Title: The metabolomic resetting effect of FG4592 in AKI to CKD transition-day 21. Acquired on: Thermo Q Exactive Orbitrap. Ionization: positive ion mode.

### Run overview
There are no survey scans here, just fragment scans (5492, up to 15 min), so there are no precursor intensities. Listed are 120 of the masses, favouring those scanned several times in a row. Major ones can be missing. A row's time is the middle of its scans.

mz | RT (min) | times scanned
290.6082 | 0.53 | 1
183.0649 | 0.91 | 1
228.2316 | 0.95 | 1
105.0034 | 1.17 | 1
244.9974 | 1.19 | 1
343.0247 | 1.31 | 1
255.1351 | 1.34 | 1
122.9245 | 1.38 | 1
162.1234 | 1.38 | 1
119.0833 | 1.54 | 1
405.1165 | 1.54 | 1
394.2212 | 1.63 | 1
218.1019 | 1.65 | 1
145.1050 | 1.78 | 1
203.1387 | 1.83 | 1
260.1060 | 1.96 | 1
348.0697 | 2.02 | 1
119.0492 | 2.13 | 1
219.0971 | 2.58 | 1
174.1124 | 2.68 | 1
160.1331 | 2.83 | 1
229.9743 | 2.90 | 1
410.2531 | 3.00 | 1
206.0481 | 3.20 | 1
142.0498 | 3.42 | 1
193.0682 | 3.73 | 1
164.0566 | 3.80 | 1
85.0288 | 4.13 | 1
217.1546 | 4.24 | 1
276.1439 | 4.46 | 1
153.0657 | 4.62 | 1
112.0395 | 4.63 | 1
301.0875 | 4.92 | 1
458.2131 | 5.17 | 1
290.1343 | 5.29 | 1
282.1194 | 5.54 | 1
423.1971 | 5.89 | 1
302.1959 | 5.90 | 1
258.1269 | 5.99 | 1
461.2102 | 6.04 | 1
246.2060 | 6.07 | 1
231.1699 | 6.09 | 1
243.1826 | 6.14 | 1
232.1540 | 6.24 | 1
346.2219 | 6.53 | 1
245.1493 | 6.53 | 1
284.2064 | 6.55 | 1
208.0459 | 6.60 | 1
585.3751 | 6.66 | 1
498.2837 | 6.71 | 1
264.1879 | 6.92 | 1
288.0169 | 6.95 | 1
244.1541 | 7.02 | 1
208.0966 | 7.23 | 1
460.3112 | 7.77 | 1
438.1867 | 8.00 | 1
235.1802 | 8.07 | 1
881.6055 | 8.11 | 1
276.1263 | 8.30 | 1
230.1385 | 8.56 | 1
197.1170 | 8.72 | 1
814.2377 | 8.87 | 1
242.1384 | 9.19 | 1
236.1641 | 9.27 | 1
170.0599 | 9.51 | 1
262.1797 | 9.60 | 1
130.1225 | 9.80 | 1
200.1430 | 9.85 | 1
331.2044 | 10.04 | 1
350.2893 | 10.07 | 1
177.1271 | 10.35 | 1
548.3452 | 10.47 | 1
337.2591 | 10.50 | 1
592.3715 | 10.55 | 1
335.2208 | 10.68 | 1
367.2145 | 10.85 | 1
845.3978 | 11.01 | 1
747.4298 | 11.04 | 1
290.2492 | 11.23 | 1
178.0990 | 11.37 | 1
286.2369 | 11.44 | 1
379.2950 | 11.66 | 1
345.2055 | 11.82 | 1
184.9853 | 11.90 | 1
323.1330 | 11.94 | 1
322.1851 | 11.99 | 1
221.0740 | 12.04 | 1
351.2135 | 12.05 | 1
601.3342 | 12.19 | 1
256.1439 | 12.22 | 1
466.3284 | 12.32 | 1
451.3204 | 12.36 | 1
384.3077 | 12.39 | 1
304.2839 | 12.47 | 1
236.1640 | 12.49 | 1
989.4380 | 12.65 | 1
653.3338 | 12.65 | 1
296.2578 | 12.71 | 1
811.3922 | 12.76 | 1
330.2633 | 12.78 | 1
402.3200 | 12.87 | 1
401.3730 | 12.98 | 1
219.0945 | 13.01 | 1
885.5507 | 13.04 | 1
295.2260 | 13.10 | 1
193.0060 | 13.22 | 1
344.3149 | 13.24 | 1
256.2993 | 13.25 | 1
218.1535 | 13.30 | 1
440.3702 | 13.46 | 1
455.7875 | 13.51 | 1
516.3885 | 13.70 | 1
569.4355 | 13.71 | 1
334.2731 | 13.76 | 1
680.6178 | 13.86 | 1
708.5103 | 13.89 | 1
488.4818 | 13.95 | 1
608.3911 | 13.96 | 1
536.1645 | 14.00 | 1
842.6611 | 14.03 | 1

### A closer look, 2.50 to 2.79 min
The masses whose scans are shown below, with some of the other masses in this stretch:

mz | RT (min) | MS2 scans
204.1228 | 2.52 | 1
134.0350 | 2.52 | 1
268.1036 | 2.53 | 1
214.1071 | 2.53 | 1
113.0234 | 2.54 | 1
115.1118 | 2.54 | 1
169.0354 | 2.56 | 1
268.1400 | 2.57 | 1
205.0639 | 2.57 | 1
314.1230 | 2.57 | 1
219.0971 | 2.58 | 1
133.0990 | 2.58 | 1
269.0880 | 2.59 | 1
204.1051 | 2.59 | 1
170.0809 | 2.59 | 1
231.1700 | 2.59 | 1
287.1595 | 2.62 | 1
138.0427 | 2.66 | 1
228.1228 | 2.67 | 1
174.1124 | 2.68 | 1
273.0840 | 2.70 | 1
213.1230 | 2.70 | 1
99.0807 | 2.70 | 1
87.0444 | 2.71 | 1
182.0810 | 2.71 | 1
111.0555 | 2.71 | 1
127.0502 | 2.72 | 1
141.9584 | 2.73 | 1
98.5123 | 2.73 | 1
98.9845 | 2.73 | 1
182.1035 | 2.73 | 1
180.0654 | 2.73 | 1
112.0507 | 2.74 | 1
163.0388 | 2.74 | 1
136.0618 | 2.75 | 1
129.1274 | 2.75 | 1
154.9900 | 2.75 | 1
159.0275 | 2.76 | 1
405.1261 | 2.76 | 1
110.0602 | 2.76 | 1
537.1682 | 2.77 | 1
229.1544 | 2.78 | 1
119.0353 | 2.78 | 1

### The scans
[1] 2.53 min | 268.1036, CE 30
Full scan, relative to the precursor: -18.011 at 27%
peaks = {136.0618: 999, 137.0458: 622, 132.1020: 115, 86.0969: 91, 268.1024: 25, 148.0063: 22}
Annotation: Ion C10H14N5O4+, likely [M+H]+ of C10H13N5O4; structure open. Class: Purine nucleosides.
Peak formulas, by exact mass: 268.1024 C10H14N5O4+ precursor; 137.0458 C5H5N4O+; 136.0618 C5H6N5+

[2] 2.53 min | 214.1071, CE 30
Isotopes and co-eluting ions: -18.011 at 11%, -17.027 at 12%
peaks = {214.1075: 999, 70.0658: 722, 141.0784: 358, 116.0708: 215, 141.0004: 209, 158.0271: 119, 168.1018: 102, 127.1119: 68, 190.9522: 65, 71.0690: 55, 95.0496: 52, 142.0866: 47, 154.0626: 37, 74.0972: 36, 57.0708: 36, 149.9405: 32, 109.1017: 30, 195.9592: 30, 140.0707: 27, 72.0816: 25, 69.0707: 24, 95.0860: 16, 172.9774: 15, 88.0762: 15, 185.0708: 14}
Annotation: Ion C10H16NO4+, likely [M+H]+ of C10H15NO4; structure open. Class: Carboxylic acids and derivatives.
Peak formulas, by exact mass: 214.1075 C10H16NO4+ precursor; 168.1018 C9H14NO2+ loss of CH2O2; 142.0866 C7H12NO2+ loss of C3H4O2; 127.1119 C8H15O+ loss of C2HNO3; 116.0708 C5H10NO2+ loss of C5H6O2; 109.1017 C8H13+; 95.0496 C6H7O+; 74.0972 C4H12N+; 70.0658 C4H8N+; 57.0708 C4H9+

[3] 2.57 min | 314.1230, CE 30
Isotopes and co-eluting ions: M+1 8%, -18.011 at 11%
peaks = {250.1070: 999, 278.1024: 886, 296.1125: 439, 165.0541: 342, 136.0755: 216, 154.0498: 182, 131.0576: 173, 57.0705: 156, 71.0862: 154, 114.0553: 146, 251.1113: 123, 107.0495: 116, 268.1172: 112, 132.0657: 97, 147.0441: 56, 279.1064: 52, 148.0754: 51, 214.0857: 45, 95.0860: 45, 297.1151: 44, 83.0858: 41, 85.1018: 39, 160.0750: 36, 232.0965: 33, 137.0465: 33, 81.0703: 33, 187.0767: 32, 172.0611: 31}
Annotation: Ion C14H20NO7+, likely [M+H]+ of C14H19NO7; structure open. Class: Carboxylic acids and derivatives.
Peak formulas, by exact mass: 296.1125 C14H18NO6+ loss of H2O; 278.1024 C14H16NO5+ loss of 2 H2O; 250.1070 C13H16NO4+ loss of CH2O2 + H2O; 214.0857 C13H12NO2+; 165.0541 C9H9O3+; 154.0498 C7H8NO3+; 148.0754 C9H10NO+; 147.0441 C9H7O2+; 136.0755 C8H10NO+; 132.0657 C5H10NO3+; 114.0553 C5H8NO2+; 107.0495 C7H7O+; 95.0860 C7H11+; 83.0858 C6H11+; 71.0862 C5H11+; 57.0705 C4H9+
Possible structures for C14H19NO7 [M+H]+ (probability): O=C(O)C(Cc1ccc(O)cc1)NCC1(O)OCC(O)C1O (in silico): 0.08; O=C(O)C(Cc1ccc(O)cc1)NCC(=O)C(O)C(O)CO (in silico): 0.04; something else: 0.88

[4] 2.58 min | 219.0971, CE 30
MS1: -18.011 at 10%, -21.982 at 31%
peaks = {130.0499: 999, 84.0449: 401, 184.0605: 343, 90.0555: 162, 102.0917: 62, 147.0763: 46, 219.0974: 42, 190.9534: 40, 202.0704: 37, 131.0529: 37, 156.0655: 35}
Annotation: Ion C8H15N2O5+, likely [M+H]+ of C8H14N2O5; structure open. Class: Carboxylic acids and derivatives.
Peak formulas, by exact mass: 219.0974 C8H15N2O5+ precursor; 184.0605 C8H10NO4+ loss of H2O + NH3; 147.0763 C5H11N2O3+ loss of C3H4O2; 130.0499 C5H8NO3+ loss of C3H7NO2; 102.0917 C5H12NO+; 90.0555 C3H8NO2+; 84.0449 C4H6NO+
Possible structures for C8H14N2O5 [M+H]+ (probability): N-lactoylglutamine, CC(O)C(=O)NC(CCC(N)=O)C(=O)O: 0.49; something else: 0.51

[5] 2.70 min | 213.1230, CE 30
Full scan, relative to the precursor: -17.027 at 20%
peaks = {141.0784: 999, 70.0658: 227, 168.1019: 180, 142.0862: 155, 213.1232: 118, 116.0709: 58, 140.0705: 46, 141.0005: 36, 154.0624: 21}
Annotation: Ion C10H17N2O3+, likely [M+H]+ of C10H16N2O3; structure open. Class: Carboxylic acids and derivatives.
Peak formulas, by exact mass: 213.1232 C10H17N2O3+ precursor; 168.1019 C9H14NO2+ loss of CH3NO; 142.0862 C7H12NO2+ loss of C3H5NO; 140.0705 C7H10NO2+ loss of C3H7NO; 116.0709 C5H10NO2+ loss of C5H7NO; 70.0658 C4H8N+
Possible structures for C10H16N2O3 [M+H]+ (probability): Pro-Pro, O=C(O)C1CCCN1C(=O)C1CCCN1: 0.40; something else: 0.60

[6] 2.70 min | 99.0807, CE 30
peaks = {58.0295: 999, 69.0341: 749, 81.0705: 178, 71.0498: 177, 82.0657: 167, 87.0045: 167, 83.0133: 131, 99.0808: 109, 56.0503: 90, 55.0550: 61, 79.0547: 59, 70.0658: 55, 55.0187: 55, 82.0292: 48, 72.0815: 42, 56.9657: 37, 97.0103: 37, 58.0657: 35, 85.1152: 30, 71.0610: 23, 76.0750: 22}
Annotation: Ion formula probably C6H11O+. The spectrum may be mixed.

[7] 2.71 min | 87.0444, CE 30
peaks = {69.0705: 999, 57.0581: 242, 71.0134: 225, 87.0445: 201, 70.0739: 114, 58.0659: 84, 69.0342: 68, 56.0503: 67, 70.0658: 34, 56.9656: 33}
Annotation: Fragments with one fitting formula: 71.0134 C3H3O2+, 69.0342 C4H5O+. No formula scored well. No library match. The spectrum may be mixed.

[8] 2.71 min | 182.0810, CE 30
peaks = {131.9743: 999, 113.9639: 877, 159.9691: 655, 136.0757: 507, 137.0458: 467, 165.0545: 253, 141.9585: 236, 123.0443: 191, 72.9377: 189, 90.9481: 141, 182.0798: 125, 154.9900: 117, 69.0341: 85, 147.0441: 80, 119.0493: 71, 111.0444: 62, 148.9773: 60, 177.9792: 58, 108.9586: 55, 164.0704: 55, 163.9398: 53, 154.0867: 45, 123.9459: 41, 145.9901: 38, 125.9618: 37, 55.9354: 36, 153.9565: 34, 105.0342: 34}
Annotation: Composition C9H12NO3+; not identified further. Much of the strong signal is not assigned to this ion. The spectrum may be mixed.

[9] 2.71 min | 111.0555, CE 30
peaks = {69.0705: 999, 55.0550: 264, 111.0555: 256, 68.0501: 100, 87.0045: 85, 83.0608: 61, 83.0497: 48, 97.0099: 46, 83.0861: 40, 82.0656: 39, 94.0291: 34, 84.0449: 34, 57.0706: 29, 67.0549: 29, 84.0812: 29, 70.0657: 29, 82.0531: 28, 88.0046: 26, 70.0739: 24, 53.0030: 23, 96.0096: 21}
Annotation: Ion formula probably C5H7N2O+. This spectrum alone may not be enough to confirm it. Much of the strong signal is not assigned to this ion. The spectrum may be mixed.

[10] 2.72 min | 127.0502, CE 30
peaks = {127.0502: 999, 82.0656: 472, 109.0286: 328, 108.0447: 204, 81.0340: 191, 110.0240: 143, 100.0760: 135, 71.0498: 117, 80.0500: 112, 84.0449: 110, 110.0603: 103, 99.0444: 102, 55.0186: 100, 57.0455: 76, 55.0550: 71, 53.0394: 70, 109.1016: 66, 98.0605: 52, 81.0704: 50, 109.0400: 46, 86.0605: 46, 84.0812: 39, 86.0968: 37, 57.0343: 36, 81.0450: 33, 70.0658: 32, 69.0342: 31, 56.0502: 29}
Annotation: Ion C5H7N2O2+, likely [M+H]+ of C5H6N2O2; structure open. The spectrum may be mixed.

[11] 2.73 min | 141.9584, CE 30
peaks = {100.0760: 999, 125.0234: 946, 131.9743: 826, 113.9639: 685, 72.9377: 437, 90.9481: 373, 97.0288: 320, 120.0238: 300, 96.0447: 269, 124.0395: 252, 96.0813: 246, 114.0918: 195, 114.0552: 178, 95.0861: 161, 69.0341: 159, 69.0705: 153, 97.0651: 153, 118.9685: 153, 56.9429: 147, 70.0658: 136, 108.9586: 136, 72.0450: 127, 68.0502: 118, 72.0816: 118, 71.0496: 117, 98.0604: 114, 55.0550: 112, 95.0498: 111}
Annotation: Losses from the precursor: CO to 113.9639. No formula scored well. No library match.

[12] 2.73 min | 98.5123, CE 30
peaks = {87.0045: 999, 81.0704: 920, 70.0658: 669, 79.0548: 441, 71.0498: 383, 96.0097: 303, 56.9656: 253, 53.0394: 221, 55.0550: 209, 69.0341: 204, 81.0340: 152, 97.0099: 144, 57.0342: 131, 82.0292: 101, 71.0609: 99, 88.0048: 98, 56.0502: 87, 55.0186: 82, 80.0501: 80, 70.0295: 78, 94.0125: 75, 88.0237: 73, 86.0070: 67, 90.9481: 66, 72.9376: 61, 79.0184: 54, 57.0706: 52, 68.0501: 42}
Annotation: No formula scored well. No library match. The spectrum may be mixed.

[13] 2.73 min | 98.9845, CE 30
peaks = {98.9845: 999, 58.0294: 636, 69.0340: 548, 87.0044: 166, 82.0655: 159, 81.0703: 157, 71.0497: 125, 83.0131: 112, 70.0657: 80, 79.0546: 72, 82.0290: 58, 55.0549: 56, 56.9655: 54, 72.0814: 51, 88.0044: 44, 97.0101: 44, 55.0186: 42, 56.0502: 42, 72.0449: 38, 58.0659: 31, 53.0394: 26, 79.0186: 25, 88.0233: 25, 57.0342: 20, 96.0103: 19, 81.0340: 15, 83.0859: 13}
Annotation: No formula scored well. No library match. The spectrum may be mixed.

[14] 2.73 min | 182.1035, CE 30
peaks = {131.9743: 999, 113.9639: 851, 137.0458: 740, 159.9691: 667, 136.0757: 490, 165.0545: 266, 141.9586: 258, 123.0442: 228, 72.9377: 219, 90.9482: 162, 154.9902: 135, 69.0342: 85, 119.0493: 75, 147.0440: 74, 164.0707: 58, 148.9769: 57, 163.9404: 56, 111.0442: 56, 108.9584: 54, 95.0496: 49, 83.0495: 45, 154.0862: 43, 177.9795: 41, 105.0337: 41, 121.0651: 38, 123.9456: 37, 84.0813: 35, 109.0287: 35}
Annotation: Losses from the precursor: C2H7N to 137.0458. Fragments with one fitting formula: 137.0458 C5H5N4O+, 136.0757 C8H10NO+, 123.0442 C7H7O2+, 111.0442 C6H7O2+. Possible markers: 136.0757 (tyrosine immonium). No formula scored well. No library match. The spectrum may be mixed.

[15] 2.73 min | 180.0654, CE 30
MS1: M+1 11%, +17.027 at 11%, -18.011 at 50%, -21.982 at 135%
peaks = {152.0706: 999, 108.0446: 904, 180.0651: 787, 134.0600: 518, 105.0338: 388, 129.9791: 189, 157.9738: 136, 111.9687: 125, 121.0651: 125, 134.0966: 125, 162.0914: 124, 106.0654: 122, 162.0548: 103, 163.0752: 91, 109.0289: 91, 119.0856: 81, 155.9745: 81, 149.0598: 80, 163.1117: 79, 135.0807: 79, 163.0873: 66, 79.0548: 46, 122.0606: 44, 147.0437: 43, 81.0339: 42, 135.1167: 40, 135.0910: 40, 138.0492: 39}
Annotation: Ion C9H10NO3+, likely [M+H]+ of C9H9NO3; structure open.
Peak formulas, by exact mass: 180.0651 C9H10NO3+ precursor; 162.0548 C9H8NO2+ loss of H2O; 152.0706 C8H10NO2+ loss of CO; 134.0600 C8H8NO+ loss of CH2O2; 122.0606 C7H8NO+ loss of C2H2O2; 121.0651 C8H9O+ loss of CHNO2; 109.0289 C6H5O2+ loss of C3H5NO; 108.0446 C6H6NO+ loss of C3H4O2; 106.0654 C7H8N+ loss of C2H2O3; 105.0338 C7H5O+ loss of C2H5NO2; 81.0339 C5H5O+ loss of C4H5NO2; 79.0548 C6H7+
Possible structures for C9H9NO3 [M+H]+ (probability): Hippuric acid, O=C(O)CNC(=O)c1ccccc1: 0.11; CC1C(=O)OCc2ccc(C=O)n21: 0.10; N-(3,4-dihydroxyphenyl)prop-2-enamide, C=CC(=O)Nc1ccc(O)c(O)c1: 0.04; something else: 0.75

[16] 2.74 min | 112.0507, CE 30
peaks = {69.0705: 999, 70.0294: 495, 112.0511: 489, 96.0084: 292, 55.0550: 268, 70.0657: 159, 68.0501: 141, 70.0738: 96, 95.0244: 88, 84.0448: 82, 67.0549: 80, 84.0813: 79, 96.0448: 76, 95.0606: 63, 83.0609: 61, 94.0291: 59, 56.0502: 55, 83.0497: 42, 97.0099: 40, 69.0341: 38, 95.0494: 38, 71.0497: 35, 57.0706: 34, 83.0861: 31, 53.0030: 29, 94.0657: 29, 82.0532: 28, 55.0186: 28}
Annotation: Composition C4H6N3O+; not identified further. A better scan would help confirm this. The spectrum may be mixed.

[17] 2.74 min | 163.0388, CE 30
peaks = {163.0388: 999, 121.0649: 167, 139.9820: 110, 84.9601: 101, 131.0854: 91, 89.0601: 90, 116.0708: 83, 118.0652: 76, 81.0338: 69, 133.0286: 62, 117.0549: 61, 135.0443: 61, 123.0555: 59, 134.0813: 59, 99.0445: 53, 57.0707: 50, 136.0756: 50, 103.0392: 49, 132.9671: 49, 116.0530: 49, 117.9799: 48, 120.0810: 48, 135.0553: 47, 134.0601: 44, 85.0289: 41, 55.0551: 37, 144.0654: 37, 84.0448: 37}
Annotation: Losses from the precursor: CO to 135.0443, CH2O to 133.0286. Fragments with one fitting formula: 116.0708 C5H10NO2+, 99.0445 C5H7O2+, 89.0601 C4H9O2+, 85.0289 C4H5O2+, 84.0448 C4H6NO+, 81.0338 C5H5O+. Possible markers: 89.0601 (polyethylene glycol unit), 84.0448 (glutamate or glutamine fragment). No formula scored well. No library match. The spectrum may be mixed.

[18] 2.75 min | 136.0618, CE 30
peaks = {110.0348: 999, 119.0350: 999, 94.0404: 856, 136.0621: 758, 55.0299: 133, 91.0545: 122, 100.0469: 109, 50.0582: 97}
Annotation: Composition C5H6N5+; not identified further.
Peak formulas, by exact mass: 136.0621 C5H6N5+ precursor; 119.0350 C5H3N4+ loss of NH3; 94.0404 C4H4N3+ loss of CH2N2; 55.0299 C2H3N2+ loss of C3H3N3

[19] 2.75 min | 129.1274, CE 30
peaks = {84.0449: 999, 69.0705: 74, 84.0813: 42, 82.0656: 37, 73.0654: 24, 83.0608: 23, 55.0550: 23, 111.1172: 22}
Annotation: Ion formula probably C8H17O+. Another ion of the same compound would help confirm this. Much of the strong signal is not assigned to this ion. The spectrum may be mixed.

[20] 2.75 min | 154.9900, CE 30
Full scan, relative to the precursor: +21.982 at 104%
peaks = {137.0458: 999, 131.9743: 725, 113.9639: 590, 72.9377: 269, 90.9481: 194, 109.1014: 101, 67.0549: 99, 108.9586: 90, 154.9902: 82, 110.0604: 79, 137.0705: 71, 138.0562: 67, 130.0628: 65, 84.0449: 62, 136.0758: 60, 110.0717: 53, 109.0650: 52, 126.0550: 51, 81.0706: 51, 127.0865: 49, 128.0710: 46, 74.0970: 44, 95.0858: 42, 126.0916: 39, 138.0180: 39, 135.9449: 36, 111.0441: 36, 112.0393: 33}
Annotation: Probably not a sample metabolite as such: iron adduct ion, FeC4H7N2O+.

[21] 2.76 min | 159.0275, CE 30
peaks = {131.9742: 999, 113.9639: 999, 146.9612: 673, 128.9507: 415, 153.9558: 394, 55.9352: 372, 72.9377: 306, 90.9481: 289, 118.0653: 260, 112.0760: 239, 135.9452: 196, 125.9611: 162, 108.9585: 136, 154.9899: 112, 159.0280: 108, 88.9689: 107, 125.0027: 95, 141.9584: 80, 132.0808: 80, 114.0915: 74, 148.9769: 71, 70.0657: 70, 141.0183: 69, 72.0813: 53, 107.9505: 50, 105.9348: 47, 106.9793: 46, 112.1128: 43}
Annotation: Reads as inorganic or metal-containing ion. The spectrum may be mixed.

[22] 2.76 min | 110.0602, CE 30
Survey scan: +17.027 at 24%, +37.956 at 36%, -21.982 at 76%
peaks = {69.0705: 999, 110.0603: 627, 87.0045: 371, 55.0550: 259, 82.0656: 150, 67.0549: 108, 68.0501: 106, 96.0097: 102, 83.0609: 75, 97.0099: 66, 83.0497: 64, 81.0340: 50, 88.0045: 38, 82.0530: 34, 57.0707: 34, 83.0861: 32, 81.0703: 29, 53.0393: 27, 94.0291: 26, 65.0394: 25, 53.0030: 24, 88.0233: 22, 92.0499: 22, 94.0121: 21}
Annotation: Ion formula probably C6H8NO+. May be an in-source fragment. Much of the strong signal is not assigned to this ion.

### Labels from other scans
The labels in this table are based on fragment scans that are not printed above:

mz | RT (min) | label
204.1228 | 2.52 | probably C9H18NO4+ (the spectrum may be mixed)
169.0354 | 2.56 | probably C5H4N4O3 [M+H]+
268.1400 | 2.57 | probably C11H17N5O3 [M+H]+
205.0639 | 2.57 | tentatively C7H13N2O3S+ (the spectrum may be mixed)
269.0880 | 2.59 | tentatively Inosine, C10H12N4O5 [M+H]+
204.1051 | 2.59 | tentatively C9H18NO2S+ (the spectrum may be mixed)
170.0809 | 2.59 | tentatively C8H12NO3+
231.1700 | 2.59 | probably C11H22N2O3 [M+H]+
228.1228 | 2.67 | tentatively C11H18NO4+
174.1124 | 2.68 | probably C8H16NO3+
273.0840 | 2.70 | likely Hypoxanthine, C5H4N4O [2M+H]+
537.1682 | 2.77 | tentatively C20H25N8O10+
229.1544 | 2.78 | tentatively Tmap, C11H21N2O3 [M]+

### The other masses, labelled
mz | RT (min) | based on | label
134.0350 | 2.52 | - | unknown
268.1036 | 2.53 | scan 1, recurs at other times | probably C10H13N5O4 [M+H]+ (perhaps background, or a peak's tail)
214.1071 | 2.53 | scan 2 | probably C10H15NO4 [M+H]+
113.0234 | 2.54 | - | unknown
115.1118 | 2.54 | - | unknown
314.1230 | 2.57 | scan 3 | probably C14H19NO7 [M+H]+
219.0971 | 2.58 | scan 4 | probably C8H14N2O5 [M+H]+
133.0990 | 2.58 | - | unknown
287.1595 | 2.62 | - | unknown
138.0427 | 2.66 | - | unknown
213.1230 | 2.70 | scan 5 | probably C10H16N2O3 [M+H]+
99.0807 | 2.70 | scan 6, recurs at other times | tentatively C6H11O+ (the spectrum may be mixed) (perhaps background, or a peak's tail)
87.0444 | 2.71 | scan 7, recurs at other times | unknown (perhaps background, or a peak's tail)
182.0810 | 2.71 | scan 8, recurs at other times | probably C9H12NO3+ (the spectrum may be mixed) (perhaps background, or a peak's tail)
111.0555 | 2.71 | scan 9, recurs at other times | tentatively C5H7N2O+ (the spectrum may be mixed) (perhaps background, or a peak's tail)
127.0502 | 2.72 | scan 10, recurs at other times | probably C5H6N2O2 [M+H]+ (the spectrum may be mixed) (perhaps background, or a peak's tail)
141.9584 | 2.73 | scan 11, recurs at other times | unknown (perhaps background, or a peak's tail)
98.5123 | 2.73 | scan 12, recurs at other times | unknown (perhaps background, or a peak's tail)
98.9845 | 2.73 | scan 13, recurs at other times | unknown (perhaps background, or a peak's tail)
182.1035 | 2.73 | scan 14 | unknown
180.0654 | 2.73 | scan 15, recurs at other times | probably C9H9NO3 [M+H]+ (perhaps background, or a peak's tail)
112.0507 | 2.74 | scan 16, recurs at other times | probably C4H6N3O+ (the spectrum may be mixed) (perhaps background, or a peak's tail)
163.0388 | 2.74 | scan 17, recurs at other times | unknown (perhaps background, or a peak's tail)
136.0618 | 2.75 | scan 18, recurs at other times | C5H6N5+ (perhaps background, or a peak's tail)
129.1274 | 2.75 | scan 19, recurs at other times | tentatively C8H17O+ (the spectrum may be mixed) (perhaps background, or a peak's tail)
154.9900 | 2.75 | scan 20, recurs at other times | probably an iron adduct ion (perhaps background, or a peak's tail)
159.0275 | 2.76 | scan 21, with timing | probably [M+Na]+ of the molecule that gives 273.0840 (likely Hypoxanthine)
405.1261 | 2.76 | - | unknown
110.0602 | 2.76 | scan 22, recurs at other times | tentatively C6H8NO+ (the spectrum may be mixed) (perhaps background, or a peak's tail)
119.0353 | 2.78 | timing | probably [M+H-H2O]+ of the molecule that gives 273.0840 (likely Hypoxanthine)

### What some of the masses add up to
- At 2.70 min, 3 masses probably come from one molecule, likely Hypoxanthine (C5H4N4O): 273.0840 [2M+H]+, 159.0275 [M+Na]+ and 119.0353 [M+H-H2O]+.